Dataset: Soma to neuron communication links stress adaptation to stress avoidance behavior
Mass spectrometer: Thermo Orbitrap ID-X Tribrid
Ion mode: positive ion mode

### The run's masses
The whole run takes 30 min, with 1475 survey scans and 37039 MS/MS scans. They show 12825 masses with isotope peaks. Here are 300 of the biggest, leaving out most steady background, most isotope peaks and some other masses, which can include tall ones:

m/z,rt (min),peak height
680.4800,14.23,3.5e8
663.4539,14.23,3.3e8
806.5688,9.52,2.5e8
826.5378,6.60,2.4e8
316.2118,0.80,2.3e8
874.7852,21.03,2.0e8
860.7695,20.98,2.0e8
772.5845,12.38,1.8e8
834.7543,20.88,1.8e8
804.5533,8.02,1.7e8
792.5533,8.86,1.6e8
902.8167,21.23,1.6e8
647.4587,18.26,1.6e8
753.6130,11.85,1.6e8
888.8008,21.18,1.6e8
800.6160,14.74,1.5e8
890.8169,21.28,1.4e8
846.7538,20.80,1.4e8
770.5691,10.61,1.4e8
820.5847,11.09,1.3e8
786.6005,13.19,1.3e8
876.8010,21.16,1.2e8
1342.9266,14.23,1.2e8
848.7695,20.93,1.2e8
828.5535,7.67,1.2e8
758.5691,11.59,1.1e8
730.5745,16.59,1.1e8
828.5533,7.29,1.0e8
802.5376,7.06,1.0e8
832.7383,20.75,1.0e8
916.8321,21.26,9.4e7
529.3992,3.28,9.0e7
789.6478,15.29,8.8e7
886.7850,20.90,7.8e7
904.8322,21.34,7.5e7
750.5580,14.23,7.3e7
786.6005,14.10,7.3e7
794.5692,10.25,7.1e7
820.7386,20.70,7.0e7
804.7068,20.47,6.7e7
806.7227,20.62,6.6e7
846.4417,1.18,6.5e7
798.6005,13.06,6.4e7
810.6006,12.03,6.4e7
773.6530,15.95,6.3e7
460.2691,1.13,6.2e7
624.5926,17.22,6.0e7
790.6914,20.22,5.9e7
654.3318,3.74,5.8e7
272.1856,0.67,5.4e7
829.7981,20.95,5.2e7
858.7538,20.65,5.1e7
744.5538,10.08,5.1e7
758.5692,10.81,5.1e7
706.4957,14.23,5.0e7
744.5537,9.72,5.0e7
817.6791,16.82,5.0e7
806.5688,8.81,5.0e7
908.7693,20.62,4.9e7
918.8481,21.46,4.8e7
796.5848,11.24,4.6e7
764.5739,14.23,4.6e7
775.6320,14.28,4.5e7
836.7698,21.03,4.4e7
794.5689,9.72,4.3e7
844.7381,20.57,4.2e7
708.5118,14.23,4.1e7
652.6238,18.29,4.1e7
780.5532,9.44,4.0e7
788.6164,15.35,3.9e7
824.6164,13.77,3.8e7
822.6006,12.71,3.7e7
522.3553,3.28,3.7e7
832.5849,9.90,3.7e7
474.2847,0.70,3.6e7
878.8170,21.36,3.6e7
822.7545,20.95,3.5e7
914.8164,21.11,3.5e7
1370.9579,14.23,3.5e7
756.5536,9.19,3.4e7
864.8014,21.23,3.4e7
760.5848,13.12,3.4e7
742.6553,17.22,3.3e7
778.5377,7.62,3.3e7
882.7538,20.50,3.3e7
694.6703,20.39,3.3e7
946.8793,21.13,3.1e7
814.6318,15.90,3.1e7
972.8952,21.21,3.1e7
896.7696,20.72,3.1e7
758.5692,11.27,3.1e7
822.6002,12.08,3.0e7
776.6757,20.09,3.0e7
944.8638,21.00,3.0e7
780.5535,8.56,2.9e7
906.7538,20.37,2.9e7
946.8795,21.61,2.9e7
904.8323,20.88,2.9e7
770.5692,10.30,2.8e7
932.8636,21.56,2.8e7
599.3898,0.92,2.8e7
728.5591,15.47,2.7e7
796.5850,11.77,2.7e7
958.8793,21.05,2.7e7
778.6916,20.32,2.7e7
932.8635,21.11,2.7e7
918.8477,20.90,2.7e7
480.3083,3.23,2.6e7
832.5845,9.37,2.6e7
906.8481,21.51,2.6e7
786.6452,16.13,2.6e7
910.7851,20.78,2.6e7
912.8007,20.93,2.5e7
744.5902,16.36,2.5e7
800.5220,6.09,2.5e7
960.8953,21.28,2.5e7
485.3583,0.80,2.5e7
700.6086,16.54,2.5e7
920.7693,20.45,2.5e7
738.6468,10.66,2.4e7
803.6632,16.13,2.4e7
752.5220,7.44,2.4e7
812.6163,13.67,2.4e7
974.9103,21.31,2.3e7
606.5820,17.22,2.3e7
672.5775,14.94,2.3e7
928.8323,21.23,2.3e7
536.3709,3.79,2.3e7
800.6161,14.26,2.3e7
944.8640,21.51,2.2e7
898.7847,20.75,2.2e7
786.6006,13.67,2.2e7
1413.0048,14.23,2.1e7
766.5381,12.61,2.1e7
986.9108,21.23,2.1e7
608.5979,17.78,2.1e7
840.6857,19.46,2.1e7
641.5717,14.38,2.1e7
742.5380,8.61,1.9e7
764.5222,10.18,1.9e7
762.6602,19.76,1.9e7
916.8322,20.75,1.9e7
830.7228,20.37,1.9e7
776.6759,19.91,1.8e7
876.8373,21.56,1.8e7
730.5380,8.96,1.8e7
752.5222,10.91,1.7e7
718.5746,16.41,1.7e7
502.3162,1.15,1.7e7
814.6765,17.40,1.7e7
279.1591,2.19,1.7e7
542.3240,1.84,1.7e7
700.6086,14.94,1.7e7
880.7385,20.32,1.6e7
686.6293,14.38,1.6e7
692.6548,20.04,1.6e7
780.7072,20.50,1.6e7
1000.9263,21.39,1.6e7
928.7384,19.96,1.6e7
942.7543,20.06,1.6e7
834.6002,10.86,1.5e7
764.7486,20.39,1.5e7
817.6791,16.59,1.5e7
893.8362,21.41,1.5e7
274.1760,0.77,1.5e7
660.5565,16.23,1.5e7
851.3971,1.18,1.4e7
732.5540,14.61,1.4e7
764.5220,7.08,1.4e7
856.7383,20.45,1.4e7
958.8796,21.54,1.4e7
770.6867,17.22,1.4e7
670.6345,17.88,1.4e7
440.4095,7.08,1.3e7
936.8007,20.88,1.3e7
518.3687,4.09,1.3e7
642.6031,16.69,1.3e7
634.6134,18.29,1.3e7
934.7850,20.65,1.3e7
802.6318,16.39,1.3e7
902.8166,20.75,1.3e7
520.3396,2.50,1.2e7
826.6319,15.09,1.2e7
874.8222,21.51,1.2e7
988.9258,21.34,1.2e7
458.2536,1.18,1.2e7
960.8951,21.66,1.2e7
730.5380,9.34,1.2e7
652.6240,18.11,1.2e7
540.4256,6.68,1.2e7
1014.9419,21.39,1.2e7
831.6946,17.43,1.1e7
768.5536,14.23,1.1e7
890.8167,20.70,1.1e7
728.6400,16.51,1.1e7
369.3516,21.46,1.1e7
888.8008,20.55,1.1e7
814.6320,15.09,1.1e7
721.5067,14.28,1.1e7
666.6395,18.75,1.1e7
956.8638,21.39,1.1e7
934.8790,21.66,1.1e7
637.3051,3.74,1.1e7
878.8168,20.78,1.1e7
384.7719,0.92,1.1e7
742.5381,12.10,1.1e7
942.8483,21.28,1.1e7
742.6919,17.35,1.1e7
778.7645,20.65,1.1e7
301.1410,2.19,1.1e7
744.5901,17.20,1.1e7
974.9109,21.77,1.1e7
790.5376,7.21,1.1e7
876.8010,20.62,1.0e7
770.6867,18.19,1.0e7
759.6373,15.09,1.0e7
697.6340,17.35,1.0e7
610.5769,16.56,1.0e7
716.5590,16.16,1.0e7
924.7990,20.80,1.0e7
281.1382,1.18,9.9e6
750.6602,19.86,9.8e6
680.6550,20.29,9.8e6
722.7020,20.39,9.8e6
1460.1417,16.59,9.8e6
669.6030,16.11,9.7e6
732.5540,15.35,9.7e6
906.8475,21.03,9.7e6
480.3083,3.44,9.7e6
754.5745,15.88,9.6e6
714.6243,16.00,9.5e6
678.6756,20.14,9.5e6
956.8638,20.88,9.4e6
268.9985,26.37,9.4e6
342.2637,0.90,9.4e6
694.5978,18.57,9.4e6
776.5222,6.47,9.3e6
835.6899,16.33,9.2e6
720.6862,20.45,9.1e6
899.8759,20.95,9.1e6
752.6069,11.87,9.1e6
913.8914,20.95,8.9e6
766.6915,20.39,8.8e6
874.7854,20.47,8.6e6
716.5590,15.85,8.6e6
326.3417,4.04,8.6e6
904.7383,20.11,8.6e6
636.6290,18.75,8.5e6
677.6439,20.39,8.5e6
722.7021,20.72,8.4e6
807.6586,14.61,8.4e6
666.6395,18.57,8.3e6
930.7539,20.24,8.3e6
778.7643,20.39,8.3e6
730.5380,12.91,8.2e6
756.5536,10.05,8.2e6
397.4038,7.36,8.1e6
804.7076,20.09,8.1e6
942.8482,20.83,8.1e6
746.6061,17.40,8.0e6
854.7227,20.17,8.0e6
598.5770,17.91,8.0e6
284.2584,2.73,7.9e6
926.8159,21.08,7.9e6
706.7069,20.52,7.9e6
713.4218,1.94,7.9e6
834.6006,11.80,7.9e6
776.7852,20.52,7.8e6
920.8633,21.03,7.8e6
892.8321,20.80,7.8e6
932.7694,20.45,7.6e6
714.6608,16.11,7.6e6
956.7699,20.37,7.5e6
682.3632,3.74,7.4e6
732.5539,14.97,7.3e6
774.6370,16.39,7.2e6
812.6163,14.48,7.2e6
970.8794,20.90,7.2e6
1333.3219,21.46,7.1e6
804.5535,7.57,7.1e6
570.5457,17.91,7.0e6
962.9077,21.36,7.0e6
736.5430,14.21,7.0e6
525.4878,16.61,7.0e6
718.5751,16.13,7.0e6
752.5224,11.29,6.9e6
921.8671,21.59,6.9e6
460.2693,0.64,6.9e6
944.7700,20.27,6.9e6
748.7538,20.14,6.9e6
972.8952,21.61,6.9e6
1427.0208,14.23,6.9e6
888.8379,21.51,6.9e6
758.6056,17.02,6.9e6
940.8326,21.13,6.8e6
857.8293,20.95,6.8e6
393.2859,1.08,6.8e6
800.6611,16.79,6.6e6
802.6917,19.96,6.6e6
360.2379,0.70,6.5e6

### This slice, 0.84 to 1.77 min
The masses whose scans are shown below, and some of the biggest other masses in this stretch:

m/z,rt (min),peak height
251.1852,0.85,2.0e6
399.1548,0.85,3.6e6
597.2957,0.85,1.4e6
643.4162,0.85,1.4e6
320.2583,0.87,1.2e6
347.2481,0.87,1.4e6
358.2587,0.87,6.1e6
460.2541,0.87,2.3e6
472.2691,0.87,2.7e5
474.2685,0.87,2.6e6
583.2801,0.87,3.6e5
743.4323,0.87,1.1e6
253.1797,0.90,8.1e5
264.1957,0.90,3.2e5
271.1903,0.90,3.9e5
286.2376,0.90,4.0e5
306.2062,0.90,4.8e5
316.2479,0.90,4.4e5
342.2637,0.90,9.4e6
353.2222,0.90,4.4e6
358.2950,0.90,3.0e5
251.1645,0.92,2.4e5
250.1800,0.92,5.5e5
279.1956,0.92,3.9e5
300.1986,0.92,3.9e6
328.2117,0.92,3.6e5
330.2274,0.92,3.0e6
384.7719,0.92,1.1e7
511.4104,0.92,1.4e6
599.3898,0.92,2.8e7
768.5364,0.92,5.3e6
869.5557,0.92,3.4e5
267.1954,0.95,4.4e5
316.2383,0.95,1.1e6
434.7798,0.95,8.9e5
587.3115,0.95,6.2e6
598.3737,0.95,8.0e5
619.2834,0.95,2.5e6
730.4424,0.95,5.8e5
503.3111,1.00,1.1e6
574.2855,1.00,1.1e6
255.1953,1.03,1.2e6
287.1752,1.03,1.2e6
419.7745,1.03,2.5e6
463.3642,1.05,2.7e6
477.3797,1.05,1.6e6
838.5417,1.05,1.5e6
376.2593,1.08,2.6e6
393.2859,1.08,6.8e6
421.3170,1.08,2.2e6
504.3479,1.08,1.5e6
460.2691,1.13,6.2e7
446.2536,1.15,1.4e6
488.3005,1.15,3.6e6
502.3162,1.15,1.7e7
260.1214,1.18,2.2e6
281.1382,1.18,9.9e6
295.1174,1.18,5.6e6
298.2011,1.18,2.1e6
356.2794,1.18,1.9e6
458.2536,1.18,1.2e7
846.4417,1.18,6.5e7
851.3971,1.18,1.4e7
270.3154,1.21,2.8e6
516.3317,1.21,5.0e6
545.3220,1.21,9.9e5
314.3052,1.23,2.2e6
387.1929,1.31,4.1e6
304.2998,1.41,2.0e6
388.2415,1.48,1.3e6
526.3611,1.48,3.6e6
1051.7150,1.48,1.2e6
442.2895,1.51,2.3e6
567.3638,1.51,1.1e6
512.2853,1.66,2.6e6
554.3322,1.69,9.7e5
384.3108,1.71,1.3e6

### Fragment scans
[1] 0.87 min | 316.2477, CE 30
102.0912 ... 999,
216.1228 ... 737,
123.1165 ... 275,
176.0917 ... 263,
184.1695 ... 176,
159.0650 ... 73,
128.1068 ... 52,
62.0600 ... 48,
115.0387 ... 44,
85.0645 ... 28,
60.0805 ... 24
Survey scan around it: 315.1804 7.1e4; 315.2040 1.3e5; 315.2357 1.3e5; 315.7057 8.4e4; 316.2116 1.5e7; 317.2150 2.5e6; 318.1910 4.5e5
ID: Best ion formula, uncertain: C17H34NO4+. The spectrum may be mixed.
Peak assignments: 216.1228 = C10H18NO4+ loss of C7H16 | 184.1695 = C11H22NO+ loss of C6H12O3 | 176.0917 = C7H14NO4+ loss of C10H20 | 159.0650 = C7H11O4+ loss of C10H23N | 128.1068 = C7H14NO+ loss of C10H20O3 | 123.1165 = C9H15+ loss of C8H19NO4 | 115.0387 = C5H7O3+ | 102.0912 = C5H12NO+ | 62.0600 = C2H8NO+

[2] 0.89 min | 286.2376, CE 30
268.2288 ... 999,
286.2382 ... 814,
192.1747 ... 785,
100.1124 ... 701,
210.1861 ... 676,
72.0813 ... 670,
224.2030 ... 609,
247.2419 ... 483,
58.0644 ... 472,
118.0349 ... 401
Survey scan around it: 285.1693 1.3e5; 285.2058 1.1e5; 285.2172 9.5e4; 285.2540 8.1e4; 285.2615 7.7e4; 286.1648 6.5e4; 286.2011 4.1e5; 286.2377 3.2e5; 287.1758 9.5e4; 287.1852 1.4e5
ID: Best ion formula, uncertain: C16H32NO3+. A better scan would help confirm this. The spectrum may be mixed.

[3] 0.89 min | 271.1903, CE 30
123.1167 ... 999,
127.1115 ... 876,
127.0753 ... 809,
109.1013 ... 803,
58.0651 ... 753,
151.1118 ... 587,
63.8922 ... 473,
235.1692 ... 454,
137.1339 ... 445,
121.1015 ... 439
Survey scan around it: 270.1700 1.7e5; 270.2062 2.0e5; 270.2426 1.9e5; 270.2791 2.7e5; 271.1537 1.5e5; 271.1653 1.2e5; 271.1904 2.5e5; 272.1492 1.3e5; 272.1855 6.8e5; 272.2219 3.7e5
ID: Best ion formula, uncertain: C15H27O4+. The spectrum may be mixed.
Peak assignments: 235.1692 = C15H23O2+ loss of 2 H2O | 151.1118 = C10H15O+ loss of C5H12O3 | 127.1115 = C8H15O+ loss of C7H12O3 | 127.0753 = C7H11O2+ loss of C8H16O2 | 123.1167 = C9H15+ loss of C6H12O4 | 121.1015 = C9H13+ loss of C6H14O4 | 109.1013 = C8H13+ loss of C7H14O4

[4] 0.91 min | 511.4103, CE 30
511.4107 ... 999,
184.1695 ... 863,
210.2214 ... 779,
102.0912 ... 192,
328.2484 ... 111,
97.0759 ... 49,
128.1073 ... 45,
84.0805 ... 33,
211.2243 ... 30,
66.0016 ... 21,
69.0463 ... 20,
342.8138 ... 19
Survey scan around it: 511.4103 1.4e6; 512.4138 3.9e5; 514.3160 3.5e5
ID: Level 4: C29H55N2O5+.
Peak assignments: 511.4107 = C29H55N2O5+ (precursor) | 328.2484 = C18H34NO4+ loss of C11H21NO | 210.2214 = C14H28N+ | 184.1695 = C11H22NO+ | 128.1073 = C7H14NO+ | 102.0912 = C5H12NO+ | 97.0759 = C5H9N2+

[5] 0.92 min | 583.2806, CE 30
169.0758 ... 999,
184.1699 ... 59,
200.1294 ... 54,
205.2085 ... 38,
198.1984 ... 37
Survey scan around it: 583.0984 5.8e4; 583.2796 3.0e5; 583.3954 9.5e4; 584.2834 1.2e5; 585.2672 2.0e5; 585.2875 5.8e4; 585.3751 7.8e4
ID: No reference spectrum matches. Tentative formulas, best first: C35H39N2O6+, score 0.30.

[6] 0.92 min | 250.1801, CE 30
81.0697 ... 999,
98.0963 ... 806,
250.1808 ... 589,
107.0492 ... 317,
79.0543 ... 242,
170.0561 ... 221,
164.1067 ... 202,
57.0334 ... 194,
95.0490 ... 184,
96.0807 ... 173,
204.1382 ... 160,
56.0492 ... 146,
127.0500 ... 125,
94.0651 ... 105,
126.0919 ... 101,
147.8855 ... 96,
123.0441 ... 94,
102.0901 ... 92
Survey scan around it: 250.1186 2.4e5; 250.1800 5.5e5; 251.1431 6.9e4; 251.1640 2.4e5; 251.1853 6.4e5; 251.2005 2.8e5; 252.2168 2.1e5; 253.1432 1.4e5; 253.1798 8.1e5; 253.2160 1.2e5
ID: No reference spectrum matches. Formula: undetermined. Mass differences fit C2H6O to 204.1382. By mass alone: 164.1067 C10H14NO+, 123.0441 C7H7O2+, 107.0492 C7H7O+, 98.0963 C6H12N+, 96.0807 C6H10N+, 95.0490 C6H7O+, 94.0651 C6H8N+, 81.0697 C6H9+, 79.0543 C6H7+, 57.0334 C3H5O+, 56.0492 C3H6N+.

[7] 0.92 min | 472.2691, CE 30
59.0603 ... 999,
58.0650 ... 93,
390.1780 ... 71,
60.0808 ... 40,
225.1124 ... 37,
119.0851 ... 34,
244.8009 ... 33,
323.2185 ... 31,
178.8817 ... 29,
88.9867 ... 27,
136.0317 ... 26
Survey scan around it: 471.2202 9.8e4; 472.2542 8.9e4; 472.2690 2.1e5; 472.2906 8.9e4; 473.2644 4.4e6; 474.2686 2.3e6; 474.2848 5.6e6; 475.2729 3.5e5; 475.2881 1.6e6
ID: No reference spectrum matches. Formula: undetermined. By mass alone: 59.0603 C2H7N2+, 58.0650 C3H8N+.

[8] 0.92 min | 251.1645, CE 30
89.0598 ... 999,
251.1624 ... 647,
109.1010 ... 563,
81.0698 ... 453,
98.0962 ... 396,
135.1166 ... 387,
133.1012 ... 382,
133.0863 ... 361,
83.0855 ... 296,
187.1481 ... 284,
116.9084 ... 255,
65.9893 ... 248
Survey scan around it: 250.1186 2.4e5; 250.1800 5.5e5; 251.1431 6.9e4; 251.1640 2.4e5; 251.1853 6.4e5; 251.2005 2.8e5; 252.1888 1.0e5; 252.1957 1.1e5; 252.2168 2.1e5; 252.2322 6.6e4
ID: Best ion formula, uncertain: C15H23O3+. The spectrum may be mixed.
Peak assignments: 251.1624 = C15H23O3+ (precursor) | 187.1481 = C14H19+ loss of CH2O2 + H2O | 135.1166 = C10H15+ loss of C5H8O3 | 133.1012 = C10H13+ loss of C5H10O3 | 109.1010 = C8H13+ loss of C7H10O3 | 83.0855 = C6H11+ loss of C9H12O3 | 81.0698 = C6H9+ loss of C9H14O3

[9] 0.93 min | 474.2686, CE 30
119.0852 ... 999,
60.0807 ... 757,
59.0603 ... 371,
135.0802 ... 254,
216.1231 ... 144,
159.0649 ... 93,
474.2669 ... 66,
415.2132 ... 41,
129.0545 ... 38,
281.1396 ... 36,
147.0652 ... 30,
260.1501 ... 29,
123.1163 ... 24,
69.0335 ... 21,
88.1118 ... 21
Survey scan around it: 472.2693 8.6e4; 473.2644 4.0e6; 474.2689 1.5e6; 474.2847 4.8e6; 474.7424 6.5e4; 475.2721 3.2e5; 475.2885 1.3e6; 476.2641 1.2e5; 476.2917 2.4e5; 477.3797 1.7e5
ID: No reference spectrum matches. Tentative formulas, best first: C22H37N5NaO5+, score 0.16. By mass alone: 159.0649 C7H11O4+, 135.0802 C9H11O+, 119.0852 C9H11+, 60.0807 C3H10N+, 59.0603 C2H7N2+. The spectrum may be mixed.

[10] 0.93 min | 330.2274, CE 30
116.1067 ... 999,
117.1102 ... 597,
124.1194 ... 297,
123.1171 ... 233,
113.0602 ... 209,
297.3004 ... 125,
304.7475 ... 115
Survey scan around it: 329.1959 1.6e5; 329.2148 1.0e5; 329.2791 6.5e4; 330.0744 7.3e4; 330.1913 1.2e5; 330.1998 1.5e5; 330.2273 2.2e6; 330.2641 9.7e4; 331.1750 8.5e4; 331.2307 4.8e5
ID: Best ion formula, uncertain: C17H32NO5+.
Peak assignments: 123.1171 = C9H15+ | 116.1067 = C6H14NO+ | 113.0602 = C6H9O2+

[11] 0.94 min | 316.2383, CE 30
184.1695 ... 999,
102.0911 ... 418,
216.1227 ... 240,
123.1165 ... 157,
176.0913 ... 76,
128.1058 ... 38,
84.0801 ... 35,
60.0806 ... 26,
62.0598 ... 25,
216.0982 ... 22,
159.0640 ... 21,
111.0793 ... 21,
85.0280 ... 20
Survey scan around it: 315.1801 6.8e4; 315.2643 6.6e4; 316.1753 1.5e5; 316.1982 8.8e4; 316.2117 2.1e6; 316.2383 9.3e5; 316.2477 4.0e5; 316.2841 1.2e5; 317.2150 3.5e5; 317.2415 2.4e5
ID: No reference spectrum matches. Tentative formulas, best first: C19H30N3O+, score 0.69. The first would be C19H29N3O as [M+H]+. Assuming C19H30N3O+: peaks explained: 184.1695 C11H22NO+, 123.1165 C9H15+, 102.0911 C5H12NO+. The spectrum may be mixed.

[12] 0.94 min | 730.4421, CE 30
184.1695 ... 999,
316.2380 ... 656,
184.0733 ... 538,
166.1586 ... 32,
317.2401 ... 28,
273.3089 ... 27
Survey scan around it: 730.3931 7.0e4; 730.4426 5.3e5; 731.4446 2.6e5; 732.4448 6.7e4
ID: Precursor ion composition C41H65NO8P+; no structure assigned.
Peak assignments: 184.1695 = C11H22NO+ | 184.0733 = C5H15NO4P+

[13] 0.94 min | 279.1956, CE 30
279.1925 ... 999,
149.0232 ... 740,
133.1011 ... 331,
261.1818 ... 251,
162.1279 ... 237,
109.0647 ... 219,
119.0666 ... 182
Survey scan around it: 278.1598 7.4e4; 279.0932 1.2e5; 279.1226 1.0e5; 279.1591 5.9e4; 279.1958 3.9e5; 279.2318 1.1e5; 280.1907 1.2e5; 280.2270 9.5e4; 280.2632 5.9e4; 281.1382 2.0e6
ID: Best ion formula, uncertain: C17H27O3+.

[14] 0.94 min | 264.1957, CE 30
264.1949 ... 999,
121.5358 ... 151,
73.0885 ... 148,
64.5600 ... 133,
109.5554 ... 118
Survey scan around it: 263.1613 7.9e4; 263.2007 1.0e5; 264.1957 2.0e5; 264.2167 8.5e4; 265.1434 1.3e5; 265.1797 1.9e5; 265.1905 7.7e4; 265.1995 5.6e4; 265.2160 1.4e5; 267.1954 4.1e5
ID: Best ion formula, uncertain: C16H26NO2+. A better scan would help confirm this.

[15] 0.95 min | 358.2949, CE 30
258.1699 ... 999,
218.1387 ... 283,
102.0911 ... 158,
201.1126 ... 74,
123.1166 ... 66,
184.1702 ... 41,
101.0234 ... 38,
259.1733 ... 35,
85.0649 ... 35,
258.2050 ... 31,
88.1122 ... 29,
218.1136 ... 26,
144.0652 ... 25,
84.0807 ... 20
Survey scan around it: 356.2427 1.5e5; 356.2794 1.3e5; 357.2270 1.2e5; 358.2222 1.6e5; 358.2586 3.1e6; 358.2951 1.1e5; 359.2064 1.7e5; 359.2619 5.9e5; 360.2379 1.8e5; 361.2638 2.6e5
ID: Best ion formula, uncertain: C20H40NO4+. The spectrum may be mixed.
Peak assignments: 258.1699 = C13H24NO4+ loss of C7H16 | 218.1387 = C10H20NO4+ loss of C10H20 | 201.1126 = C10H17O4+ loss of C10H23N | 184.1702 = C11H22NO+ loss of C9H18O3 | 123.1166 = C9H15+ | 102.0911 = C5H12NO+

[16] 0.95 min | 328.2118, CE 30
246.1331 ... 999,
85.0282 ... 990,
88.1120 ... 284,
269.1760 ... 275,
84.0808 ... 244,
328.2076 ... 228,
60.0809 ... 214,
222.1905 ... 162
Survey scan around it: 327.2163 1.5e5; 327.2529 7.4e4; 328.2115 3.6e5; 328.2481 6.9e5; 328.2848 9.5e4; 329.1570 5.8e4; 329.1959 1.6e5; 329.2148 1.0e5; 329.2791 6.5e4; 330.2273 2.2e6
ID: Best ion formula, uncertain: C17H30NO5+. Likely class: Fatty Acyls. The spectrum may be mixed.
Peak assignments: 328.2076 = C17H30NO5+ (precursor) | 246.1331 = C11H20NO5+ loss of C6H10 | 88.1120 = C5H14N+ | 85.0282 = C4H5O2+ | 84.0808 = C5H10N+ | 60.0809 = C3H10N+

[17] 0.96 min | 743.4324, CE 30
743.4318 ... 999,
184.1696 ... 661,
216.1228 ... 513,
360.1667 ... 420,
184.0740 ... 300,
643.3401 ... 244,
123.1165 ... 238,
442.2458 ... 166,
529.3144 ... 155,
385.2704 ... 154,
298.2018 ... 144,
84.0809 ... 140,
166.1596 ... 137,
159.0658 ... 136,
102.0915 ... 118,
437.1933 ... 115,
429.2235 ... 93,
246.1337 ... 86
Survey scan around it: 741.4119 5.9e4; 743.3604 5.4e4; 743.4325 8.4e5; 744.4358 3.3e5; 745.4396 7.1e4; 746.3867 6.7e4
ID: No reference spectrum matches. Formula: undetermined. By mass alone: 123.1165 C9H15+, 102.0915 C5H12NO+, 84.0809 C5H10N+. Commonly read as 84.0809 (lysine or pipecolate immonium), though other structures fit.

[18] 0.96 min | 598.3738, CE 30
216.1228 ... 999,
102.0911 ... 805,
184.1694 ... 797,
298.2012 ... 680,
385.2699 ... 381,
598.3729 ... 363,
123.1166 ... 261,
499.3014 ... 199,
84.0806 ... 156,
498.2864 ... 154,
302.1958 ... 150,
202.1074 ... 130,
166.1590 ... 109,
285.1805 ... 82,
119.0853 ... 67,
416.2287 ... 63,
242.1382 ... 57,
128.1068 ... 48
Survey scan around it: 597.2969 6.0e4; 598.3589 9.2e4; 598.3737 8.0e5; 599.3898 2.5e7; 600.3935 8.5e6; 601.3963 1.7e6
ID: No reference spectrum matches. Formula: undetermined. By mass alone: 166.1590 C11H20N+, 123.1166 C9H15+, 119.0853 C9H11+, 102.0911 C5H12NO+, 84.0806 C5H10N+. Commonly read as 84.0806 (lysine or pipecolate immonium), though other structures fit.

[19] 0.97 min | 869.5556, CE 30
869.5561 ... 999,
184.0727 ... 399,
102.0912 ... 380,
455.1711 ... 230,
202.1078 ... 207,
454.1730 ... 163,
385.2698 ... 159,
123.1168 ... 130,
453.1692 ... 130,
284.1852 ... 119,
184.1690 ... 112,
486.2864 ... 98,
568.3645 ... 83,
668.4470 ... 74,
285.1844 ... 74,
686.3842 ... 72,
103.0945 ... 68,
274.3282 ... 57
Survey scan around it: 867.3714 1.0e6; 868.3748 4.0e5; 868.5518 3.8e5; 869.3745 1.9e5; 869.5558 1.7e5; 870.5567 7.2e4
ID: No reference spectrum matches. Formula: undetermined. By mass alone: 123.1168 C9H15+, 102.0912 C5H12NO+. The spectrum may be mixed.

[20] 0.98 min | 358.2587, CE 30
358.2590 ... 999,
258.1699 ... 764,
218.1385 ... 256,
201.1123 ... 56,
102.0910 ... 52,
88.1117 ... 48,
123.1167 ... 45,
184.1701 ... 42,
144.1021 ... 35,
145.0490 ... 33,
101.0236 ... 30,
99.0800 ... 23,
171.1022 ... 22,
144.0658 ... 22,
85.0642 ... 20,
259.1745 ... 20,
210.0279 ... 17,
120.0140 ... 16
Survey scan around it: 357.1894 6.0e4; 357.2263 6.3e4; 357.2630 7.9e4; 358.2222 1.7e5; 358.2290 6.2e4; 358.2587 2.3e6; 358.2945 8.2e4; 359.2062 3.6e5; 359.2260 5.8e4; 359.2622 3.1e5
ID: Likely formula C19H35NO5 ([M+H]+, ion C19H36NO5+). Likely class: Fatty Acyls.
Chance of each structure for C19H35NO5 [M+H]+: CCC(CC)(C(=O)OC)C(=O)OCCN1C(C)(C)CC(O)CC1(C)C (16%) | CCCCOC(=O)CCC(=O)OCCN1C(C)(C)CC(O)CC1(C)C (in silico) (13%) | not listed (71%)
Peak assignments: 358.2590 = C19H36NO5+ (precursor) | 258.1699 = C13H24NO4+ loss of C6H12O | 218.1385 = C10H20NO4+ loss of C9H16O | 201.1123 = C10H17O4+ loss of C9H19NO | 184.1701 = C11H22NO+ loss of C8H14O4 | 145.0490 = C6H9O4+ | 144.1021 = C7H14NO2+ | 123.1167 = C9H15+ | 102.0910 = C5H12NO+ | 88.1117 = C5H14N+

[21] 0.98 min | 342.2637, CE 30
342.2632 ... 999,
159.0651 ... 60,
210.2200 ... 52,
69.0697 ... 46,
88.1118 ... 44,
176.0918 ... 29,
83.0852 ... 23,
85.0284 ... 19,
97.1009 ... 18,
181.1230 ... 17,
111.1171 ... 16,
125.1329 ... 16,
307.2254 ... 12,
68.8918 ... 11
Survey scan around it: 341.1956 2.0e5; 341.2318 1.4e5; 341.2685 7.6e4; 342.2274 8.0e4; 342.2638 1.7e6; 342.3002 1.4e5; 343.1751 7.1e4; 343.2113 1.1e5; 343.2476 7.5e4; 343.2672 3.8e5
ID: The ion is C19H36NO4+.
Peak assignments: 342.2632 = C19H36NO4+ (precursor) | 307.2254 = C19H31O3+ loss of H2O + NH3 | 181.1230 = C11H17O2+ loss of C8H19NO2 | 176.0918 = C7H14NO4+ loss of C12H22 | 159.0651 = C7H11O4+ loss of C12H25N | 125.1329 = C9H17+ | 111.1171 = C8H15+ | 97.1009 = C7H13+ | 88.1118 = C5H14N+ | 85.0284 = C4H5O2+ | 83.0852 = C6H11+ | 69.0697 = C5H9+

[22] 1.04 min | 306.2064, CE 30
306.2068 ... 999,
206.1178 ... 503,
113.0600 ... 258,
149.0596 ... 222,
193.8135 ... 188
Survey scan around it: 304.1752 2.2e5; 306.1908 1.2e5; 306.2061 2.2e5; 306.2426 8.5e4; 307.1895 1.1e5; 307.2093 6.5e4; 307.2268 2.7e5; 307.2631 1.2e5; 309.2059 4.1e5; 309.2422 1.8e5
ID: The ion is C18H28NO3+.
Peak assignments: 306.2068 = C18H28NO3+ (precursor) | 206.1178 = C12H16NO2+ loss of C6H12O | 149.0596 = C9H9O2+ loss of C9H19NO | 113.0600 = C6H9O2+ loss of C12H19NO

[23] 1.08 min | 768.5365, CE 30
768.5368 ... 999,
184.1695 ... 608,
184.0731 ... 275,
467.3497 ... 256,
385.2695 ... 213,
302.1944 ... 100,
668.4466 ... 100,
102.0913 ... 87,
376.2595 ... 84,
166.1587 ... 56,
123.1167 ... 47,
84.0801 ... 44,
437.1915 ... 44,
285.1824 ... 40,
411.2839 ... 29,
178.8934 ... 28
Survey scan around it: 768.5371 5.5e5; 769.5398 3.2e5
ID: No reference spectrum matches. Formula: undetermined. By mass alone: 166.1587 C11H20N+, 123.1167 C9H15+, 102.0913 C5H12NO+.

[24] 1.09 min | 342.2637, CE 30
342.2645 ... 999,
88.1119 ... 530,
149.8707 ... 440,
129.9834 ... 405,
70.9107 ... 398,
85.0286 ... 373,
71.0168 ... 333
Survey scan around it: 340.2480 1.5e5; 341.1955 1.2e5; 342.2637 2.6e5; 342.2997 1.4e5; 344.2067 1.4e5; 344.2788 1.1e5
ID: The ion is C19H36NO4+. A better scan would help confirm this.

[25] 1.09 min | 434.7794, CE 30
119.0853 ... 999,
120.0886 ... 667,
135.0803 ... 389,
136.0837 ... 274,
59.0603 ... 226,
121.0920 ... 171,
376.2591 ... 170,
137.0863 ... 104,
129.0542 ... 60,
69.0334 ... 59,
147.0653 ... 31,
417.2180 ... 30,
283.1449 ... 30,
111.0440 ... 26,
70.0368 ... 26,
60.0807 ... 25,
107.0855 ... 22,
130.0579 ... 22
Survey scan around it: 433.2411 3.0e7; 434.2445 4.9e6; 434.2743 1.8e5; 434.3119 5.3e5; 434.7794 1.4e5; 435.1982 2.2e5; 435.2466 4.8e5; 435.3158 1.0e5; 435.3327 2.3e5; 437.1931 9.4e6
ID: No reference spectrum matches. Formula: undetermined. By mass alone: 135.0803 C9H11O+, 129.0542 C6H9O3+, 119.0853 C9H11+, 69.0334 C4H5O+, 59.0603 C2H7N2+. The spectrum may be mixed.

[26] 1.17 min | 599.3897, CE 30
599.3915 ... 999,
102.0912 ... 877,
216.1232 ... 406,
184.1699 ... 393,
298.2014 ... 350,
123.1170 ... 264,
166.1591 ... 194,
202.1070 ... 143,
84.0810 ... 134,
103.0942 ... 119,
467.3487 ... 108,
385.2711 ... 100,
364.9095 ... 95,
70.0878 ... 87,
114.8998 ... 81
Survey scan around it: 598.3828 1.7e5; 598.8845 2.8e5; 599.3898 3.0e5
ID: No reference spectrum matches. Formula: undetermined. By mass alone: 166.1591 C11H20N+, 123.1170 C9H15+, 102.0912 C5H12NO+, 84.0810 C5H10N+. Commonly read as 84.0810 (lysine or pipecolate immonium), though other structures fit.

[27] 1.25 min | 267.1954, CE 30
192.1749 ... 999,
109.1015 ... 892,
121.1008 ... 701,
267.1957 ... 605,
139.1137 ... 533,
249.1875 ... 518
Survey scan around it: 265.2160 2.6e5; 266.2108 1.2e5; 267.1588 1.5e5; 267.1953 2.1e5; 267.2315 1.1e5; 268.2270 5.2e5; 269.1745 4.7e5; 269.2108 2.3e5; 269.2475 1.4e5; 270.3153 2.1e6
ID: Best ion formula, uncertain: C16H27O3+. The spectrum may be mixed.

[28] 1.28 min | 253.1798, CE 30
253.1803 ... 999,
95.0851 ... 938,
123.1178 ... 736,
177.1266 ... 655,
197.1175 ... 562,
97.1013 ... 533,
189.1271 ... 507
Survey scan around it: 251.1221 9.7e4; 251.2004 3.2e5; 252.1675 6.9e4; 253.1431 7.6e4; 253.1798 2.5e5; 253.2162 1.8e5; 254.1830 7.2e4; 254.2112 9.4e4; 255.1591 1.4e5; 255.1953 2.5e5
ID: The ion is C15H25O3+.
Peak assignments: 253.1803 = C15H25O3+ (precursor) | 197.1175 = C11H17O3+ loss of C4H8 | 189.1271 = C13H17O+ | 177.1266 = C12H17O+ loss of C3H8O2 | 97.1013 = C7H13+ loss of C8H12O3 | 95.0851 = C7H11+ loss of C8H14O3

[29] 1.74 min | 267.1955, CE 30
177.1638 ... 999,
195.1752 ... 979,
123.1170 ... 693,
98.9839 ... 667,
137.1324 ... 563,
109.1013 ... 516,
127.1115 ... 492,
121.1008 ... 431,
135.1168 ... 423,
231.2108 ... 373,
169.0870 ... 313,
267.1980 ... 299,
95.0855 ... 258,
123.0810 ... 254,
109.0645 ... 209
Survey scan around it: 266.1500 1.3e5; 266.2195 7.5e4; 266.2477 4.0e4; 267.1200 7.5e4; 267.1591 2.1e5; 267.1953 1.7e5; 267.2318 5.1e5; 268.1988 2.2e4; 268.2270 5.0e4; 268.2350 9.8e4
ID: The ion is C16H27O3+.
Peak assignments: 267.1980 = C16H27O3+ (precursor) | 177.1638 = C13H21+ loss of C3H6O3 | 137.1324 = C10H17+ loss of C6H10O3 | 135.1168 = C10H15+ loss of C6H12O3 | 127.1115 = C8H15O+ loss of C8H12O2 | 123.1170 = C9H15+ loss of C7H12O3 | 123.0810 = C8H11O+ loss of C8H16O2 | 121.1008 = C9H13+ loss of C7H14O3 | 109.1013 = C8H13+ loss of C8H14O3 | 109.0645 = C7H9O+ loss of C9H18O2 | 95.0855 = C7H11+ loss of C9H16O3

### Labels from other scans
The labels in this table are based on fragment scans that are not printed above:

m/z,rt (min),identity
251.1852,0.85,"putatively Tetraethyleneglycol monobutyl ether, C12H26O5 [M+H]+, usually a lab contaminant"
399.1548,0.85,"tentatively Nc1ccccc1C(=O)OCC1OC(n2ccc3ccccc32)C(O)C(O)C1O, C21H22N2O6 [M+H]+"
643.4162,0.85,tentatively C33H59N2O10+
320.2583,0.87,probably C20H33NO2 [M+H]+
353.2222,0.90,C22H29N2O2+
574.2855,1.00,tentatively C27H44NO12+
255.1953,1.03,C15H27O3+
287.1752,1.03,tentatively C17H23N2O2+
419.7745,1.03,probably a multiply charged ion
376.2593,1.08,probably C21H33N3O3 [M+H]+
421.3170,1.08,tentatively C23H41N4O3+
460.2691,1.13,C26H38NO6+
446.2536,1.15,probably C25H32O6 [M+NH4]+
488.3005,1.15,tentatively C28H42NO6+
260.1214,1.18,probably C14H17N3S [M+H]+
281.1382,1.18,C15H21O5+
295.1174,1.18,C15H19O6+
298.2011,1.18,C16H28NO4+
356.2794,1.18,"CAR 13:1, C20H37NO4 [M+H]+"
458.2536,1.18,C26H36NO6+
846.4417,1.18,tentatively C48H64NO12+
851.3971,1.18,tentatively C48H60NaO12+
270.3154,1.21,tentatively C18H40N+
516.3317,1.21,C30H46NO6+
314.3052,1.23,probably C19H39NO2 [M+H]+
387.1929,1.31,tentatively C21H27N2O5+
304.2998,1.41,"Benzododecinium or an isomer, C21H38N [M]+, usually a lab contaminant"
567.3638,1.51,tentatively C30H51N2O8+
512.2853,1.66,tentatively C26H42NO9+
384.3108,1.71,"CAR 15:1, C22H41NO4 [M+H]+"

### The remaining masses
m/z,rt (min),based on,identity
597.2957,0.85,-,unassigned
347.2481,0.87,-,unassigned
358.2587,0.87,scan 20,probably C19H35NO5 [M+H]+
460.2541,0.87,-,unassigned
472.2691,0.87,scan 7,unassigned
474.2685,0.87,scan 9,unassigned
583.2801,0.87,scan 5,unassigned
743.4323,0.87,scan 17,unassigned
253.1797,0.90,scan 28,C15H25O3+
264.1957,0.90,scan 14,tentatively C16H26NO2+
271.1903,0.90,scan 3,tentatively C15H27O4+ (the spectrum may be mixed)
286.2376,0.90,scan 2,tentatively C16H32NO3+ (the spectrum may be mixed)
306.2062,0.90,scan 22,C18H28NO3+
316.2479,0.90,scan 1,tentatively C17H34NO4+ (the spectrum may be mixed)
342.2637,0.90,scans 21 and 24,C19H36NO4+
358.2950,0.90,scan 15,tentatively C20H40NO4+ (the spectrum may be mixed)
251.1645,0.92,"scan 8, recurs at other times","tentatively C15H23O3+ (the spectrum may be mixed) (perhaps background, or a peak's tail)"
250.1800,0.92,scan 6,unassigned
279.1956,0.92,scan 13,tentatively C17H27O3+
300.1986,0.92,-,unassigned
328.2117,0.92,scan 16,tentatively C17H30NO5+ (the spectrum may be mixed)
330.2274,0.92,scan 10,tentatively C17H32NO5+
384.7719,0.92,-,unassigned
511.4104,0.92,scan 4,C29H55N2O5+
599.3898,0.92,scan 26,unassigned
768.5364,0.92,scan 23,unassigned
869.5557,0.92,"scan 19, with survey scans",probably an isotope peak of 868.5524
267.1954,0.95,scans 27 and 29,tentatively C16H27O3+ (the spectrum may be mixed)
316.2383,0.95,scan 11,unassigned
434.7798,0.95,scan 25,unassigned
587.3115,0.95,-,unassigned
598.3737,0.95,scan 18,unassigned
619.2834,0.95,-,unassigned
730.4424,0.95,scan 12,C41H65NO8P+
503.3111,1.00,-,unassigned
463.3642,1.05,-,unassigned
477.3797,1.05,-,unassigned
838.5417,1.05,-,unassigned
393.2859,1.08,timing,probably [M+NH4]+ of the molecule that gives 376.2593 (C21H33N3O3)
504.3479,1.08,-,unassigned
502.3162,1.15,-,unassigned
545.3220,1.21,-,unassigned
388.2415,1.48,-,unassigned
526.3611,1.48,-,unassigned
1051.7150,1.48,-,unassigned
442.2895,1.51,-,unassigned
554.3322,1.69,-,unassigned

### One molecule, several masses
- At 1.08 min, 2 masses probably come from one molecule, C21H33N3O3: 376.2593 [M+H]+ and 393.2859 [M+NH4]+.